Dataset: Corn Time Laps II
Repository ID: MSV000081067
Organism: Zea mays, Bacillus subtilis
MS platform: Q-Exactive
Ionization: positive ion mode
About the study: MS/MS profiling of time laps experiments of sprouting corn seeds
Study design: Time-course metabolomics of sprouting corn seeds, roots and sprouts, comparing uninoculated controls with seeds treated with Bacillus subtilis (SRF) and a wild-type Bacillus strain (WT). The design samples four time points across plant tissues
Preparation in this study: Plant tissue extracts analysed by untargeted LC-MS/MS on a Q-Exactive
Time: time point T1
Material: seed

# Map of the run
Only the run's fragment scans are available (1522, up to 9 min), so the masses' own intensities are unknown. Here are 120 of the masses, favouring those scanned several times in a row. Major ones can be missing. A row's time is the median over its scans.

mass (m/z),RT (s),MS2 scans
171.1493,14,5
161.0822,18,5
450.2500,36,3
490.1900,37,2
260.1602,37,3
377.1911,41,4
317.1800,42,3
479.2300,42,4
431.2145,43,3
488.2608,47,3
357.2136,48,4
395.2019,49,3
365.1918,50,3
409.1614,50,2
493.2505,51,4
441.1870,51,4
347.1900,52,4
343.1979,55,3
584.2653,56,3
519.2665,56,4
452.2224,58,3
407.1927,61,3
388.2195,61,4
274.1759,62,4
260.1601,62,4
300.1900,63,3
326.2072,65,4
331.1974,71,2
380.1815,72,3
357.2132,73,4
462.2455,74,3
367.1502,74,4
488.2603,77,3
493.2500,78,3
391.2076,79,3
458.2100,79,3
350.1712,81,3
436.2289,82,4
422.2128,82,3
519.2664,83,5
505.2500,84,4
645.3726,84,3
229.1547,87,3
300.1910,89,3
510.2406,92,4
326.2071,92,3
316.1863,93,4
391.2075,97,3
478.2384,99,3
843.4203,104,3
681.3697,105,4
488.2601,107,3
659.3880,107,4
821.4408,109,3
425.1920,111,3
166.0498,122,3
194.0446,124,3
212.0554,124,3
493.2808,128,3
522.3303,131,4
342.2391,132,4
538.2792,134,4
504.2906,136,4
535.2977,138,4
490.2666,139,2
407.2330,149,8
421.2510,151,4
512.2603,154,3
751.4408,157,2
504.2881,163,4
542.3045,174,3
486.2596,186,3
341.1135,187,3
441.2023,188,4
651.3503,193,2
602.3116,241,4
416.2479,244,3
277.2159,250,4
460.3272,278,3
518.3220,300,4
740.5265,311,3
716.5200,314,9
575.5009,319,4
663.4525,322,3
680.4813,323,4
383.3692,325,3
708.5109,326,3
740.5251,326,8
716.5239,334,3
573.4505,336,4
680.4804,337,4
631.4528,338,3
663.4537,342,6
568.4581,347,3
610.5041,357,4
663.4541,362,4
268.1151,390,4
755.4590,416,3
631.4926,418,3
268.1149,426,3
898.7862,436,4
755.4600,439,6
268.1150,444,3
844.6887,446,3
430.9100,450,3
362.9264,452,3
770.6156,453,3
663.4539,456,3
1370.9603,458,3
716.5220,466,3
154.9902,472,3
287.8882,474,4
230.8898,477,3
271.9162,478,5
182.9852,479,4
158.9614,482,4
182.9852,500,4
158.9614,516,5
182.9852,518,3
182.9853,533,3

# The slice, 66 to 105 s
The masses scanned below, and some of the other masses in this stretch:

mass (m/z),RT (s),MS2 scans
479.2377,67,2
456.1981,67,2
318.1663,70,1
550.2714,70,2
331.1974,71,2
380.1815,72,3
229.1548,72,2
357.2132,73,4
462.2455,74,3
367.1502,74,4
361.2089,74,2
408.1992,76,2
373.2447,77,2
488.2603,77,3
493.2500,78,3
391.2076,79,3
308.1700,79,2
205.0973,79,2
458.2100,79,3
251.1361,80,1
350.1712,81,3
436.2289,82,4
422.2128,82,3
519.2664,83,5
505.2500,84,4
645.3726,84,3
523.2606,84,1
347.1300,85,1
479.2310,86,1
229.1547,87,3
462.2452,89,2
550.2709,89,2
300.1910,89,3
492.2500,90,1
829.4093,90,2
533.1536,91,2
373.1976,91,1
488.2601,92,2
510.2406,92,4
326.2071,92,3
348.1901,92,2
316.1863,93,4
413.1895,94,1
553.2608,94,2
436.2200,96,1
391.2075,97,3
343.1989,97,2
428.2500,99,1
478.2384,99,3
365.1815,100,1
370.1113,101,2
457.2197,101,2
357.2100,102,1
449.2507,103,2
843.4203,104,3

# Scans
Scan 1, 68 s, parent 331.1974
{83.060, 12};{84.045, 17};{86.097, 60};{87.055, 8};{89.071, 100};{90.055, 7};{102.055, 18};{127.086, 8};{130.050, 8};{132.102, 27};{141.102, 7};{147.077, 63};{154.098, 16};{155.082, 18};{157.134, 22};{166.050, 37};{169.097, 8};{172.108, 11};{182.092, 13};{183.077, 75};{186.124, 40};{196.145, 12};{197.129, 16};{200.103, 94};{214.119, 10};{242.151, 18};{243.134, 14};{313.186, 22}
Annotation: Likely formula C14H26N4O5 ([M+H]+, ion C14H27N4O5+). This scan alone may not settle the call. Estimated probability 0.86.
Peaks: 83.060: C4H7N2+; 84.045: C4H6NO+; 86.097: C5H12N+; 87.055: C3H7N2O+; 89.071: C3H9N2O+; 90.055: C3H8NO2+; 102.055: C4H8NO2+; 127.086: C6H11N2O+; 130.050: C5H8NO3+; 132.102: C6H14NO2+ (C8H13N3O3 lost); 141.102: C7H13N2O+ (C7H14N2O4 lost); 147.077: C5H11N2O3+ (C9H16N2O2 lost); 154.098: C7H12N3O+ (C7H15NO4 lost); 155.082: C7H11N2O2+ (C7H16N2O3 lost); 157.134: C8H17N2O+ (C6H10N2O4 lost); 166.050: C8H8NO3+; 169.097: C8H13N2O2+ (C6H14N2O3 lost); 172.108: C7H14N3O2+ (C7H13NO3 lost); 182.092: C8H12N3O2+ (C6H15NO3 lost); 183.077: C8H11N2O3+ (C6H16N2O2 lost); 186.124: C8H16N3O2+ (C6H11NO3 lost); 196.145: C10H18N3O+ (C4H9NO4 lost); 197.129: C10H17N2O2+ (C4H10N2O3 lost); 200.103: C8H14N3O3+ (C6H13NO2 lost); 214.119: C9H16N3O3+ (C5H11NO2 lost); 242.151: C11H20N3O3+ (C3H7NO2 lost); 243.134: C11H19N2O4+ (C3H8N2O lost); 313.186: C14H25N4O4+ (H2O lost)

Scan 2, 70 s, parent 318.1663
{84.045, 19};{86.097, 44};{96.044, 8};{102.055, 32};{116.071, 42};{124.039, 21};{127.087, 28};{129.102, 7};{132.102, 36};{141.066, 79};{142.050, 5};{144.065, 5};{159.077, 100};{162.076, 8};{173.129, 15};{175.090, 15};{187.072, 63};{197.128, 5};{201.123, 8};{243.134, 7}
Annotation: [M+H]+ of C13H23N3O6; a weak lead is Gly-Glu-Leu, CC(C)CC(NC(=O)C(CCC(=O)O)NC(=O)CN)C(=O)O or something close to it. Estimated probability 0.51. Class: Carboxylic acids and derivatives.
Peaks: 84.045: C4H6NO+; 86.097: C5H12N+; 96.044: C5H6NO+; 102.055: C4H8NO2+; 116.071: C5H10NO2+; 124.039: C6H6NO2+ (C7H18N2O4 lost); 127.087: C6H11N2O+ (C7H13NO5 lost); 129.102: C6H13N2O+ (C7H11NO5 lost); 132.102: C6H14NO2+ (C7H10N2O4 lost); 141.066: C6H9N2O2+ (C7H15NO4 lost); 142.050: C6H8NO3+ (C7H16N2O3 lost); 144.065: C6H10NO3+ (C7H14N2O3 lost); 159.077: C6H11N2O3+ (C7H13NO3 lost); 162.076: C6H12NO4+ (C7H12N2O2 lost); 173.129: C8H17N2O2+ (C5H7NO4 lost); 187.072: C7H11N2O4+ (C6H13NO2 lost); 197.128: C10H17N2O2+ (C3H7NO4 lost); 201.123: C9H17N2O3+ (C4H7NO3 lost); 243.134: C11H19N2O4+ (C2H5NO2 lost)
Candidates for C13H23N3O6 [M+H]+, with the chance of each: Gly-Glu-Leu, CC(C)CC(NC(=O)C(CCC(=O)O)NC(=O)CN)C(=O)O: 0.33; Gly-Glu-Ile, CCC(C)C(NC(=O)C(CCC(=O)O)NC(=O)CN)C(=O)O: 0.09; other: 0.58

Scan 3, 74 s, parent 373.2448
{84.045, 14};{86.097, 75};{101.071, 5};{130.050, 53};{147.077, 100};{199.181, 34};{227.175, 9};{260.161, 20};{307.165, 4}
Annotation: Likely formula C17H32N4O5 ([M+H]+, ion C17H33N4O5+). Estimated probability 1.00. Class: Polypeptides.
Peaks: 84.045: C4H6NO+; 86.097: C5H12N+; 101.071: C4H9N2O+; 130.050: C5H8NO3+; 147.077: C5H11N2O3+; 199.181: C11H23N2O+ (C6H10N2O4 lost); 227.175: C12H23N2O2+ (C5H10N2O3 lost); 260.161: C11H22N3O4+ (C6H11NO lost)
Candidates for C17H32N4O5 [M+H]+, with the chance of each: Leu-Leu-Gln, CC(C)CC(N)C(=O)NC(CC(C)C)C(=O)NC(CCC(N)=O)C(=O)O: 0.12; Ile-Ile-Gln, CCC(C)C(N)C(=O)NC(C(=O)NC(CCC(N)=O)C(=O)O)C(C)CC: 0.09; Leu-Ile-Gln, CCC(C)C(NC(=O)C(N)CC(C)C)C(=O)NC(CCC(N)=O)C(=O)O: 0.08; Ile-Leu-Gln, CCC(C)C(N)C(=O)NC(CC(C)C)C(=O)NC(CCC(N)=O)C(=O)O: 0.07; other: 0.64

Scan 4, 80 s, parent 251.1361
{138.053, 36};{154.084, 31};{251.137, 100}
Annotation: [M+Na]+ of C11H20N2O3; a weak lead is H-Ile-Pro-OH, CCC(C)C(N)C(=O)N1CCCC1C(=O)O or something close to it. Estimated probability 0.54. Class: Carboxylic acids and derivatives.
Peaks: 138.053: C5H9NNaO2+ (C6H11NO lost); 154.084: C6H13NNaO2+ (C5H7NO lost); 251.137: C11H20N2NaO3+ precursor

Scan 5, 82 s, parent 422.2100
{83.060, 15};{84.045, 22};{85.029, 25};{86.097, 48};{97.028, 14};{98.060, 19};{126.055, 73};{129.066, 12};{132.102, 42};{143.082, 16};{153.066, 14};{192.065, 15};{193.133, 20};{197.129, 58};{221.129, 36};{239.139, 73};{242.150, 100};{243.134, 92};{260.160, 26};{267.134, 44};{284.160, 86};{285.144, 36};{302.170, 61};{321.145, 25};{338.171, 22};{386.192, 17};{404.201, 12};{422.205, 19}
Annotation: Likely formula C17H31N3O9 ([M+H]+, ion C17H32N3O9+). Estimated probability 0.81.
Peaks: 83.060: C4H7N2+; 84.045: C4H6NO+; 85.029: C4H5O2+; 86.097: C5H12N+; 97.028: C5H5O2+; 98.060: C5H8NO+; 126.055: C6H8NO2+; 129.066: C5H9N2O2+; 132.102: C6H14NO2+; 143.082: C6H11N2O2+; 153.066: C7H9N2O2+; 192.065: C10H10NO3+; 193.133: C11H17N2O+; 197.129: C10H17N2O2+; 221.129: C12H17N2O2+; 239.139: C12H19N2O3+ (C5H13NO6 lost); 242.150: C11H20N3O3+ (C6H12O6 lost); 243.134: C11H19N2O4+ (C6H13NO5 lost); 260.160: C11H22N3O4+ (C6H10O5 lost); 284.160: C13H22N3O4+ (C4H10O5 lost); 285.144: C13H21N2O5+ (C4H11NO4 lost); 302.170: C13H24N3O5+ (C4H8O4 lost); 321.145: C16H21N2O5+; 338.171: C16H24N3O5+; 386.192: C17H28N3O7+ (2 H2O lost); 404.201: C17H30N3O8+ (H2O lost)

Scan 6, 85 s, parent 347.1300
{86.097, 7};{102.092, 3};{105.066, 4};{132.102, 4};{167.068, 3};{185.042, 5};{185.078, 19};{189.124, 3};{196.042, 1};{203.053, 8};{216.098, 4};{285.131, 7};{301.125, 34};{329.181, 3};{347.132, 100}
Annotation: Neutral losses: CH2O2 to 301.125, C6H10O5 to 185.078. Fragments with one fitting formula: 86.097 C5H12N+. Possible markers: 86.097 (leucine or isoleucine immonium).

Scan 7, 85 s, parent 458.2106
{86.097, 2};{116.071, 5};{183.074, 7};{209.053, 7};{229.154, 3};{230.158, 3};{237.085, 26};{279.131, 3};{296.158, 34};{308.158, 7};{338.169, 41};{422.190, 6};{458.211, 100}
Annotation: Ion formula probably C18H33N3NaO9+. Estimated probability 0.63.
Peaks: 86.097: C5H12N+; 116.071: C5H10NO2+; 183.074: C6H12N2NaO3+; 209.053: C7H10N2NaO4+; 229.154: C11H21N2O3+; 237.085: C9H14N2NaO4+; 279.131: C12H20N2NaO4+ (C6H13NO5 lost); 296.158: C12H23N3NaO4+ (C6H10O5 lost); 308.158: C13H23N3NaO4+ (C5H10O5 lost); 458.211: C18H33N3NaO9+ precursor

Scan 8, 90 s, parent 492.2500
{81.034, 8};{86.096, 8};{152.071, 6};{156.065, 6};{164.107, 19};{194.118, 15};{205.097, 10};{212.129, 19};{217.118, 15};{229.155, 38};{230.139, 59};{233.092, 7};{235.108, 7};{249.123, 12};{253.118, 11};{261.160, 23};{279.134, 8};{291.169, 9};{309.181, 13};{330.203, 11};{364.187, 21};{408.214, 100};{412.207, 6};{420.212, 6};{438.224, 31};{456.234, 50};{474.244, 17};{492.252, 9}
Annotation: Ion formula probably C28H34N3O5+. Another ion of the same compound would help confirm this. Estimated probability 0.60.
Peaks: 81.034: C5H5O+; 86.096: C5H12N+; 152.071: C8H10NO2+; 156.065: C7H10NO3+; 164.107: C10H14NO+; 194.118: C11H16NO2+; 205.097: C11H13N2O2+; 212.129: C11H18NO3+; 217.118: C9H17N2O4+; 229.155: C11H21N2O3+; 230.139: C11H20NO4+; 233.092: C12H13N2O3+; 235.108: C12H15N2O3+; 249.123: C13H17N2O3+; 253.118: C12H17N2O4+; 261.160: C15H21N2O2+; 279.134: C14H19N2O4+; 291.169: C16H23N2O3+; 309.181: C16H25N2O4+ (C12H9NO lost); 364.187: C18H26N3O5+ (C10H8 lost); 492.252: C28H34N3O5+ precursor

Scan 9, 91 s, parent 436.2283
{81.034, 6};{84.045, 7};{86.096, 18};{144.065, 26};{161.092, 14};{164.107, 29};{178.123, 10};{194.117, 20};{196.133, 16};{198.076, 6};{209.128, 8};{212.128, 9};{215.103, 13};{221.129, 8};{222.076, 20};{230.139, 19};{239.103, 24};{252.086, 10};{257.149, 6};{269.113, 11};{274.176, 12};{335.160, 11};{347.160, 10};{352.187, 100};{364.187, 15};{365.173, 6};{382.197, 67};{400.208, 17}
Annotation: Likely formula C18H33N3O9 ([M+H]+, ion C18H34N3O9+). Estimated probability 0.78.
Peaks: 81.034: C5H5O+; 84.045: C4H6NO+; 86.096: C5H12N+; 144.065: C6H10NO3+; 161.092: C6H13N2O3+; 164.107: C10H14NO+; 178.123: C11H16NO+; 194.117: C11H16NO2+; 196.133: C11H18NO2+; 198.076: C9H12NO4+; 209.128: C11H17N2O2+; 212.128: C11H18NO3+; 215.103: C9H15N2O4+; 221.129: C12H17N2O2+; 222.076: C11H12NO4+; 230.139: C11H20NO4+; 239.103: C11H15N2O4+; 257.149: C12H21N2O4+ (C6H13NO5 lost); 274.176: C12H24N3O4+ (C6H10O5 lost); 335.160: C17H23N2O5+; 347.160: C18H23N2O5+; 352.187: C17H26N3O5+; 364.187: C18H26N3O5+; 365.173: C18H25N2O6+; 382.197: C18H28N3O6+ (3 H2O lost); 400.208: C18H30N3O7+ (2 H2O lost)

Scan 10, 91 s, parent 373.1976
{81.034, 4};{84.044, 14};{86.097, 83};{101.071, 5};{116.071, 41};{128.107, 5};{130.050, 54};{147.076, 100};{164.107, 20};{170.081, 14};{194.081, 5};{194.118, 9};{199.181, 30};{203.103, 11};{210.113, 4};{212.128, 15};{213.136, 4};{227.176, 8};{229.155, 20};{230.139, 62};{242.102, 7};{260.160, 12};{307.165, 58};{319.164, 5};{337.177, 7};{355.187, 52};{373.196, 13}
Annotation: Ion formula probably C17H29N2O7+. This scan alone may not settle the call. Estimated probability 0.67.
Peaks: 81.034: C5H5O+; 84.044: C4H6NO+; 86.097: C5H12N+; 101.071: C4H9N2O+; 116.071: C5H10NO2+; 128.107: C7H14NO+; 130.050: C5H8NO3+; 147.076: C5H11N2O3+; 164.107: C10H14NO+; 170.081: C8H12NO3+; 194.081: C10H12NO3+ (C7H17NO4 lost); 194.118: C11H16NO2+ (C6H13NO5 lost); 199.181: C11H23N2O+ (C6H6O6 lost); 203.103: C8H15N2O4+ (C9H14O3 lost); 210.113: C11H16NO3+ (C6H13NO4 lost); 212.128: C11H18NO3+ (C6H11NO4 lost); 227.176: C12H23N2O2+ (C5H6O5 lost); 229.155: C11H21N2O3+ (C6H8O4 lost); 230.139: C11H20NO4+ (C6H9NO3 lost); 242.102: C11H16NO5+ (C6H13NO2 lost); 307.165: C16H23N2O4+; 319.164: C17H23N2O4+ (3 H2O lost); 337.177: C17H25N2O5+ (2 H2O lost); 355.187: C17H27N2O6+ (H2O lost); 373.196: C17H29N2O7+ precursor

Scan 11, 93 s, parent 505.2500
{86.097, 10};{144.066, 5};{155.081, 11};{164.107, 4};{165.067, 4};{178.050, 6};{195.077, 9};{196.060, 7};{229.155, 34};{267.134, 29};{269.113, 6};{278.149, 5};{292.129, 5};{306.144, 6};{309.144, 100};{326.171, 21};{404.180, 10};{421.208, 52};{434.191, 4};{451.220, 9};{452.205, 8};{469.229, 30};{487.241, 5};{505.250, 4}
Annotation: Ion formula probably C21H37N4O10+. Estimated probability 0.77.
Peaks: 86.097: C5H12N+; 144.066: C6H10NO3+; 155.081: C7H11N2O2+; 164.107: C10H14NO+; 165.067: C8H9N2O2+; 178.050: C9H8NO3+; 195.077: C9H11N2O3+; 196.060: C9H10NO4+; 229.155: C11H21N2O3+; 267.134: C13H19N2O4+; 269.113: C12H17N2O5+; 278.149: C14H20N3O3+; 309.144: C15H21N2O5+ (C6H16N2O5 lost); 326.171: C15H24N3O5+ (C6H13NO5 lost); 404.180: C20H26N3O6+; 434.191: C21H28N3O7+; 451.220: C21H31N4O7+ (3 H2O lost); 452.205: C21H30N3O8+ (2 H2O + NH3 lost); 469.229: C21H33N4O8+ (2 H2O lost); 487.241: C21H35N4O9+ (H2O lost); 505.250: C21H37N4O10+ precursor

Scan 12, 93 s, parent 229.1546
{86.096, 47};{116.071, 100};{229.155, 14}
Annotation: The ion is C11H21N2O3+. Estimated probability 1.00. Class: Carboxylic acids and derivatives. May be an in-source fragment.
Peaks: 86.096: C5H12N+ (C6H9NO3 lost); 116.071: C5H10NO2+ (C6H11NO lost); 229.155: C11H21N2O3+ precursor

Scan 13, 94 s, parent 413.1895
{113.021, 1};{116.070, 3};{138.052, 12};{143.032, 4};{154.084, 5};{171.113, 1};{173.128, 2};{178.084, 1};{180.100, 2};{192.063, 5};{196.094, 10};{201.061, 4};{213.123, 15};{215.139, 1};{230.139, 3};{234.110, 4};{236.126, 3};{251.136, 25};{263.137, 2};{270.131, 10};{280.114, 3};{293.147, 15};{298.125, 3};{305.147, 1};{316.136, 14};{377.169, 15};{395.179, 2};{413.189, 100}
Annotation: Ion formula probably C17H30N2NaO8+. Estimated probability 0.56.
Peaks: 113.021: C3H6NaO3+; 116.070: C5H10NO2+; 138.052: C5H9NNaO2+; 143.032: C4H8NaO4+; 154.084: C6H13NNaO2+; 171.113: C8H15N2O2+; 173.128: C8H17N2O2+; 178.084: C8H13NNaO2+; 180.100: C8H15NNaO2+; 192.063: C8H11NNaO3+; 196.094: C8H15NNaO3+; 201.061: C5H13O8+; 230.139: C11H20NO4+ (C6H10NNaO4 lost); 234.110: C11H17NNaO3+ (C6H13NO5 lost); 236.126: C11H19NNaO3+ (C6H11NO5 lost); 251.136: C11H20N2NaO3+ (C6H10O5 lost); 270.131: C11H21NNaO5+ (C6H9NO3 lost); 280.114: C12H19NNaO5+ (C5H11NO3 lost); 293.147: C13H22N2NaO4+ (C4H8O4 lost); 298.125: C12H21NNaO6+ (C5H9NO2 lost); 305.147: C14H22N2NaO4+ (C3H8O4 lost); 316.136: C12H23NNaO7+ (C5H7NO lost); 395.179: C17H28N2NaO7+ (H2O lost); 413.189: C17H30N2NaO8+ precursor

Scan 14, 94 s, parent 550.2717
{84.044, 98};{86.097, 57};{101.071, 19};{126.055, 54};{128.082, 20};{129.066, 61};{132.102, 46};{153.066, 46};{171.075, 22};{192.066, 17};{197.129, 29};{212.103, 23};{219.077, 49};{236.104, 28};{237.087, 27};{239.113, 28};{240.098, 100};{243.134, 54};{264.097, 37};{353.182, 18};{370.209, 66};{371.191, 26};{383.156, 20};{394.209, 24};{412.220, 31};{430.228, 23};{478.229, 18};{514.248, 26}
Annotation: Likely formula C22H39N5O11 ([M+H]+, ion C22H40N5O11+). Estimated probability 0.78.
Peaks: 84.044: C4H6NO+; 86.097: C5H12N+; 101.071: C4H9N2O+; 126.055: C6H8NO2+; 128.082: C5H10N3O+; 129.066: C5H9N2O2+; 132.102: C6H14NO2+; 153.066: C7H9N2O2+; 171.075: C7H11N2O3+; 192.066: C10H10NO3+; 197.129: C10H17N2O2+; 212.103: C9H14N3O3+; 219.077: C11H11N2O3+; 236.104: C11H14N3O3+; 237.087: C11H13N2O4+; 240.098: C10H14N3O4+; 243.134: C11H19N2O4+; 264.097: C12H14N3O4+; 370.209: C16H28N5O5+ (C6H12O6 lost); 383.156: C15H27O11+ (C7H13N5 lost); 394.209: C17H32NO9+ (C5H8N4O2 lost); 514.248: C22H36N5O9+ (2 H2O lost)

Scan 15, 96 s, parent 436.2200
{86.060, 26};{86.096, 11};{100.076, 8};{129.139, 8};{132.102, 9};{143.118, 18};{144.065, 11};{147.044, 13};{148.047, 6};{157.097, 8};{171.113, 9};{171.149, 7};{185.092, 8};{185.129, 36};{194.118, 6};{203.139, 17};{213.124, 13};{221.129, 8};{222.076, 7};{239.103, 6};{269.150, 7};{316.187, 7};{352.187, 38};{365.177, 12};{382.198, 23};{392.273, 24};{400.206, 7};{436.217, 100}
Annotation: Fragments with one fitting formula: 144.065 C6H10NO3+, 129.139 C7H17N2+, 86.096 C5H12N+, 86.060 C4H8NO+. Possible markers: 86.096 (leucine or isoleucine immonium).

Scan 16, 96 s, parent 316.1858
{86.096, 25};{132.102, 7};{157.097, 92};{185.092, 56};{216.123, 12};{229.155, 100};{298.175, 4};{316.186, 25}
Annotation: Likely formula C14H25N3O5 ([M+H]+, ion C14H26N3O5+). Estimated probability 1.00.
Peaks: 86.096: C5H12N+; 132.102: C6H14NO2+ (C8H12N2O3 lost); 157.097: C7H13N2O2+ (C7H13NO3 lost); 185.092: C8H13N2O3+ (C6H13NO2 lost); 216.123: C10H18NO4+ (C4H8N2O lost); 229.155: C11H21N2O3+ (C3H5NO2 lost); 298.175: C14H24N3O4+ (H2O lost); 316.186: C14H26N3O5+ precursor

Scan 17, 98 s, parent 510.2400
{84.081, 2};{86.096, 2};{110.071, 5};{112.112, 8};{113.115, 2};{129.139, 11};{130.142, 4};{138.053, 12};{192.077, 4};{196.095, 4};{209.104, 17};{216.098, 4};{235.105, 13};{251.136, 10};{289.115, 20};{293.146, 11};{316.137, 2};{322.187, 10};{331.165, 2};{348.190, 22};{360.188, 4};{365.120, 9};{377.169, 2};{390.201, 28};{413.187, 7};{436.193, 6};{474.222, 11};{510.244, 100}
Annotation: Likely formula C22H37N3O9 ([M+Na]+, ion C22H37N3NaO9+). Estimated probability 0.84.
Peaks: 84.081: C5H10N+; 86.096: C5H12N+; 110.071: C5H8N3+; 112.112: C7H14N+; 129.139: C7H17N2+; 138.053: C5H9NNaO2+; 196.095: C8H15NNaO3+; 209.104: C12H14N2Na+; 235.105: C10H16N2NaO3+; 251.136: C11H20N2NaO3+; 289.115: C13H18N2NaO4+; 293.146: C13H22N2NaO4+; 322.187: C14H28NO7+ (C8H9N2NaO2 lost); 348.190: C16H27N3NaO4+ (C6H10O5 lost); 360.188: C17H27N3NaO4+ (C5H10O5 lost); 365.120: C16H22NaO8+ (C6H15N3O lost); 413.187: C17H30N2NaO8+ (C5H7NO lost); 436.193: C20H31NNaO8+ (C2H6N2O lost); 510.244: C22H37N3NaO9+ precursor
Candidates for C22H37N3O9 [M+Na]+, with the chance of each: CC(C)CC(NCC(=O)C(O)C(O)C(O)CO)C(=O)N1CCCC1C(=O)N1CCCC1C(=O)O (in silico): 0.12; CCC(C)C(NCC(=O)C(O)C(O)C(O)CO)C(=O)N1CCCC1C(=O)N1CCCC1C(=O)O (in silico): 0.06; other: 0.82

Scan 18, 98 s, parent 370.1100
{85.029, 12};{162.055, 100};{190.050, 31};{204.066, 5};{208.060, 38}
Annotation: Likely formula C16H19NO9 ([M+H]+, ion C16H20NO9+). This scan alone may not settle the call. Estimated probability 0.88.
Peaks: 85.029: C4H5O2+; 162.055: C9H8NO2+; 190.050: C10H8NO3+ (C6H12O6 lost); 204.066: C11H10NO3+ (C5H10O6 lost); 208.060: C10H10NO4+ (C6H10O5 lost)
Candidates for C16H19NO9 [M+H]+, with the chance of each: 7-hydroxy-2-oxindole-3-acetic acid beta-glucoside, O=C(O)CC1C(=O)Nc2c(OC3OC(CO)C(O)C(O)C3O)cccc21: 0.12; other: 0.88

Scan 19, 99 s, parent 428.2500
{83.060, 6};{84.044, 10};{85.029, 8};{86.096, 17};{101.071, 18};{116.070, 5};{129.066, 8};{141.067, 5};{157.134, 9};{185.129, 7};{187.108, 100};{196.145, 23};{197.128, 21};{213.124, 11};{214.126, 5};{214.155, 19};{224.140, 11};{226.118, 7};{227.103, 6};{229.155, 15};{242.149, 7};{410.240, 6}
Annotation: Likely formula C19H33N5O6 ([M+H]+, ion C19H34N5O6+). Estimated probability 0.71.
Peaks: 83.060: C4H7N2+; 84.044: C4H6NO+; 85.029: C4H5O2+; 86.096: C5H12N+; 101.071: C4H9N2O+; 116.070: C5H10NO2+; 129.066: C5H9N2O2+; 141.067: C6H9N2O2+; 157.134: C8H17N2O+; 185.129: C9H17N2O2+; 187.108: C8H15N2O3+; 196.145: C10H18N3O+; 197.128: C10H17N2O2+; 213.124: C10H17N2O3+; 214.155: C10H20N3O2+; 224.140: C11H18N3O2+; 226.118: C10H16N3O3+; 227.103: C10H15N2O4+; 229.155: C11H21N2O3+ (C8H13N3O3 lost); 242.149: C11H20N3O3+ (C8H14N2O3 lost); 410.240: C19H32N5O5+ (H2O lost)

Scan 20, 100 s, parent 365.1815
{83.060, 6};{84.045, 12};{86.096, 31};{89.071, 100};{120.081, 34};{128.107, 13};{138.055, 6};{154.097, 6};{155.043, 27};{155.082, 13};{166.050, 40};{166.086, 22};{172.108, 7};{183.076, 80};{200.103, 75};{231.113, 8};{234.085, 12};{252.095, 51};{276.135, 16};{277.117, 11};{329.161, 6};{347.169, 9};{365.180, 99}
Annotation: Likely formula C17H24N4O5 ([M+H]+, ion C17H25N4O5+). Estimated probability 0.83.
Peaks: 83.060: C4H7N2+; 84.045: C4H6NO+; 86.096: C5H12N+; 89.071: C3H9N2O+; 120.081: C8H10N+; 128.107: C7H14NO+; 138.055: C7H8NO2+; 154.097: C7H12N3O+; 155.082: C7H11N2O2+; 166.050: C8H8NO3+ (C9H17N3O2 lost); 166.086: C9H12NO2+ (C8H13N3O3 lost); 172.108: C7H14N3O2+ (C10H11NO3 lost); 183.076: C8H11N2O3+ (C9H14N2O2 lost); 200.103: C8H14N3O3+ (C9H11NO2 lost); 231.113: C13H15N2O2+ (C4H10N2O3 lost); 276.135: C14H18N3O3+ (C3H7NO2 lost); 277.117: C14H17N2O4+ (C3H8N2O lost); 329.161: C17H21N4O3+ (2 H2O lost); 347.169: C17H23N4O4+ (H2O lost); 365.180: C17H25N4O5+ precursor
Candidates for C17H24N4O5 [M+H]+, with the chance of each: Ala-Gln-Phe, CC(N)C(=O)NC(CCC(N)=O)C(=O)NC(Cc1ccccc1)C(=O)O: 0.49; other: 0.51

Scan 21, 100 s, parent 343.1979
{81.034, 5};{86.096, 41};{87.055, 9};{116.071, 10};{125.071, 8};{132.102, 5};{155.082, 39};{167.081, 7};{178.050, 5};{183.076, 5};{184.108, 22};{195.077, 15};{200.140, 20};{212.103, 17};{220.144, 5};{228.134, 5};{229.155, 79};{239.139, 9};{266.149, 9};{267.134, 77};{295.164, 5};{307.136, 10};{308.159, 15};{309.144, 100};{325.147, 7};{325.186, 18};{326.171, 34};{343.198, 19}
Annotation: Ion formula probably C15H27N4O5+. Estimated probability 0.77.
Peaks: 81.034: C5H5O+; 86.096: C5H12N+; 87.055: C3H7N2O+; 116.071: C5H10NO2+; 125.071: C6H9N2O+; 132.102: C6H14NO2+; 155.082: C7H11N2O2+ (C8H16N2O3 lost); 167.081: C8H11N2O2+ (C7H16N2O3 lost); 178.050: C9H8NO3+; 183.076: C8H11N2O3+ (C7H16N2O2 lost); 184.108: C8H14N3O2+ (C7H13NO3 lost); 195.077: C9H11N2O3+ (C6H16N2O2 lost); 200.140: C9H18N3O2+ (C6H9NO3 lost); 212.103: C9H14N3O3+ (C6H13NO2 lost); 220.144: C12H18N3O+ (C3H9NO4 lost); 228.134: C10H18N3O3+ (C5H9NO2 lost); 229.155: C11H21N2O3+ (C4H6N2O2 lost); 239.139: C12H19N2O3+ (C3H8N2O2 lost); 266.149: C13H20N3O3+ (C2H7NO2 lost); 267.134: C13H19N2O4+ (C2H8N2O lost); 308.159: C15H22N3O4+ (H2O + NH3 lost); 325.186: C15H25N4O4+ (H2O lost); 326.171: C15H24N3O5+ (NH3 lost); 343.198: C15H27N4O5+ precursor

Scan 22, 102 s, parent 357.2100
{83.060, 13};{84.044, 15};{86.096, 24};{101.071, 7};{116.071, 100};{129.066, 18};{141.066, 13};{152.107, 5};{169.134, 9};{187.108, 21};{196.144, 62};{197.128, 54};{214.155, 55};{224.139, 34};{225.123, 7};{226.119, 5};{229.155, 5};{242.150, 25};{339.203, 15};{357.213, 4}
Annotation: Likely formula C16H28N4O5 ([M+H]+, ion C16H29N4O5+). Estimated probability 0.73.
Peaks: 83.060: C4H7N2+; 84.044: C4H6NO+; 86.096: C5H12N+; 101.071: C4H9N2O+; 116.071: C5H10NO2+; 129.066: C5H9N2O2+; 141.066: C6H9N2O2+; 152.107: C9H14NO+; 169.134: C9H17N2O+ (C7H12N2O4 lost); 187.108: C8H15N2O3+ (C8H14N2O2 lost); 196.144: C10H18N3O+ (C6H11NO4 lost); 197.128: C10H17N2O2+ (C6H12N2O3 lost); 214.155: C10H20N3O2+ (C6H9NO3 lost); 224.139: C11H18N3O2+ (C5H11NO3 lost); 225.123: C11H17N2O3+ (C5H12N2O2 lost); 226.119: C10H16N3O3+ (C6H13NO2 lost); 229.155: C11H21N2O3+ (C5H8N2O2 lost); 242.150: C11H20N3O3+ (C5H9NO2 lost); 339.203: C16H27N4O4+ (H2O lost); 357.213: C16H29N4O5+ precursor

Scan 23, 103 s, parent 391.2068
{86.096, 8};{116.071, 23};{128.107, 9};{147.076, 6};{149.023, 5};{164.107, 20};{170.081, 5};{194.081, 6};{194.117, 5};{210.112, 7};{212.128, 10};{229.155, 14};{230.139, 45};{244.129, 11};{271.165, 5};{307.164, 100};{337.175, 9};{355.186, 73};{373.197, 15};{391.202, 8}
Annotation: Likely formula C17H30N2O8 ([M+H]+, ion C17H31N2O8+). Estimated probability 0.86. Class: Carboxylic acids and derivatives. This scan alone may not settle the call.
Peaks: 86.096: C5H12N+; 116.071: C5H10NO2+; 128.107: C7H14NO+; 147.076: C5H11N2O3+; 149.023: C8H5O3+; 164.107: C10H14NO+; 170.081: C8H12NO3+; 194.081: C10H12NO3+; 194.117: C11H16NO2+ (C6H15NO6 lost); 210.112: C11H16NO3+ (C6H15NO5 lost); 212.128: C11H18NO3+ (C6H13NO5 lost); 229.155: C11H21N2O3+ (C6H10O5 lost); 230.139: C11H20NO4+ (C6H11NO4 lost); 271.165: C13H23N2O4+ (C4H8O4 lost); 307.164: C16H23N2O4+; 337.175: C17H25N2O5+ (3 H2O lost); 355.186: C17H27N2O6+ (2 H2O lost); 373.197: C17H29N2O7+ (H2O lost)
Candidates for C17H30N2O8 [M+H]+, with the chance of each: CC(C)CC(NCC(=O)C(O)C(O)C(O)CO)C(=O)N1CCCC1C(=O)O (in silico): 0.12; other: 0.88

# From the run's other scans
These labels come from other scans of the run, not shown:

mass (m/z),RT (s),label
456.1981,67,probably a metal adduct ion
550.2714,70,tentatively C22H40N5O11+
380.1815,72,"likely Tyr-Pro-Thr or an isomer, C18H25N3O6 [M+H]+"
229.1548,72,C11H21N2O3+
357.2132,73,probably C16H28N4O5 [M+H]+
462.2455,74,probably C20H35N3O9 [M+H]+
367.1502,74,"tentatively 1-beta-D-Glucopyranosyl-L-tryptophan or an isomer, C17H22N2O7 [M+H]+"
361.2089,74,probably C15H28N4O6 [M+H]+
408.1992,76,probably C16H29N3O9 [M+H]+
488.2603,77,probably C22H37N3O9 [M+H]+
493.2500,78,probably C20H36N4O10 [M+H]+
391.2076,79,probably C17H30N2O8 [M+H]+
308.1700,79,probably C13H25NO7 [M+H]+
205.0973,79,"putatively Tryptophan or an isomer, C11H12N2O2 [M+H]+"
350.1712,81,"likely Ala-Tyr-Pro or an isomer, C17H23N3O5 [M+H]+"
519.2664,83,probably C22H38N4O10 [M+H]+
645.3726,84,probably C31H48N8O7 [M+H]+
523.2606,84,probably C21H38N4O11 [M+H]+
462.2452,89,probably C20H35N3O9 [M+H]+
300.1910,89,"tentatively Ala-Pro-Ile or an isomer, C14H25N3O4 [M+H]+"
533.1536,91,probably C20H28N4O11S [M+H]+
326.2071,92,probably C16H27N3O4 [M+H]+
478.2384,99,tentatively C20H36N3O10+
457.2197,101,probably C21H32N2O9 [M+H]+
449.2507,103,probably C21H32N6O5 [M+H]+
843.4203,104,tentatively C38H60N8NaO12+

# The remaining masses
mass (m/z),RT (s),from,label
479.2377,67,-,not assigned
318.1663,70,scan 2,"tentatively Gly-Glu-Leu or an isomer, C13H23N3O6 [M+H]+"
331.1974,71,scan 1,probably C14H26N4O5 [M+H]+
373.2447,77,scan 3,probably C17H32N4O5 [M+H]+
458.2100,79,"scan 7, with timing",probably [M+Na]+ of the molecule that gives 436.2289 (C18H33N3O9)
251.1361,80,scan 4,"tentatively H-Ile-Pro-OH or an isomer, C11H20N2O3 [M+Na]+"
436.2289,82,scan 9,probably C18H33N3O9 [M+H]+
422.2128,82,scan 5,probably C17H31N3O9 [M+H]+
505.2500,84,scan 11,tentatively C21H37N4O10+
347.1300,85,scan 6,not assigned
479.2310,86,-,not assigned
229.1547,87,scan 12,C11H21N2O3+
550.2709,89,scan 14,probably C22H39N5O11 [M+H]+
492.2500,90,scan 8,tentatively C28H34N3O5+
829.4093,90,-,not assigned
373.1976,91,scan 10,tentatively C17H29N2O7+
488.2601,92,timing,probably [M+H]+ of the molecule that gives 510.2406 (C22H37N3O9)
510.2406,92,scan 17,probably C22H37N3O9 [M+Na]+
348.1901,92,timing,probably [M+Na]+ of the molecule that gives 326.2071 (C16H27N3O4)
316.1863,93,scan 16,probably C14H25N3O5 [M+H]+
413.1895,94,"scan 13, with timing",probably [M+Na]+ of the molecule that gives 391.2075 (C17H30N2O8)
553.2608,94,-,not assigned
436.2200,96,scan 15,not assigned
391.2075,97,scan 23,probably C17H30N2O8 [M+H]+
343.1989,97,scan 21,tentatively C15H27N4O5+
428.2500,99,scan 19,probably C19H33N5O6 [M+H]+
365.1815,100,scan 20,probably C17H24N4O5 [M+H]+
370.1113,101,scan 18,probably C16H19NO9 [M+H]+
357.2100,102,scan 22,probably C16H28N4O5 [M+H]+

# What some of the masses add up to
- At 82 s, 2 masses probably come from one molecule, C18H33N3O9: 436.2289 [M+H]+ and 458.2100 [M+Na]+.
- At 92 s, 2 masses probably come from one molecule, C22H37N3O9: 510.2406 [M+Na]+ and 488.2601 [M+H]+.
- At 92 s, 2 masses probably come from one molecule, C16H27N3O4: 326.2071 [M+H]+ and 348.1901 [M+Na]+.
- At 97 s, 2 masses probably come from one molecule, C17H30N2O8: 391.2075 [M+H]+ and 413.1895 [M+Na]+.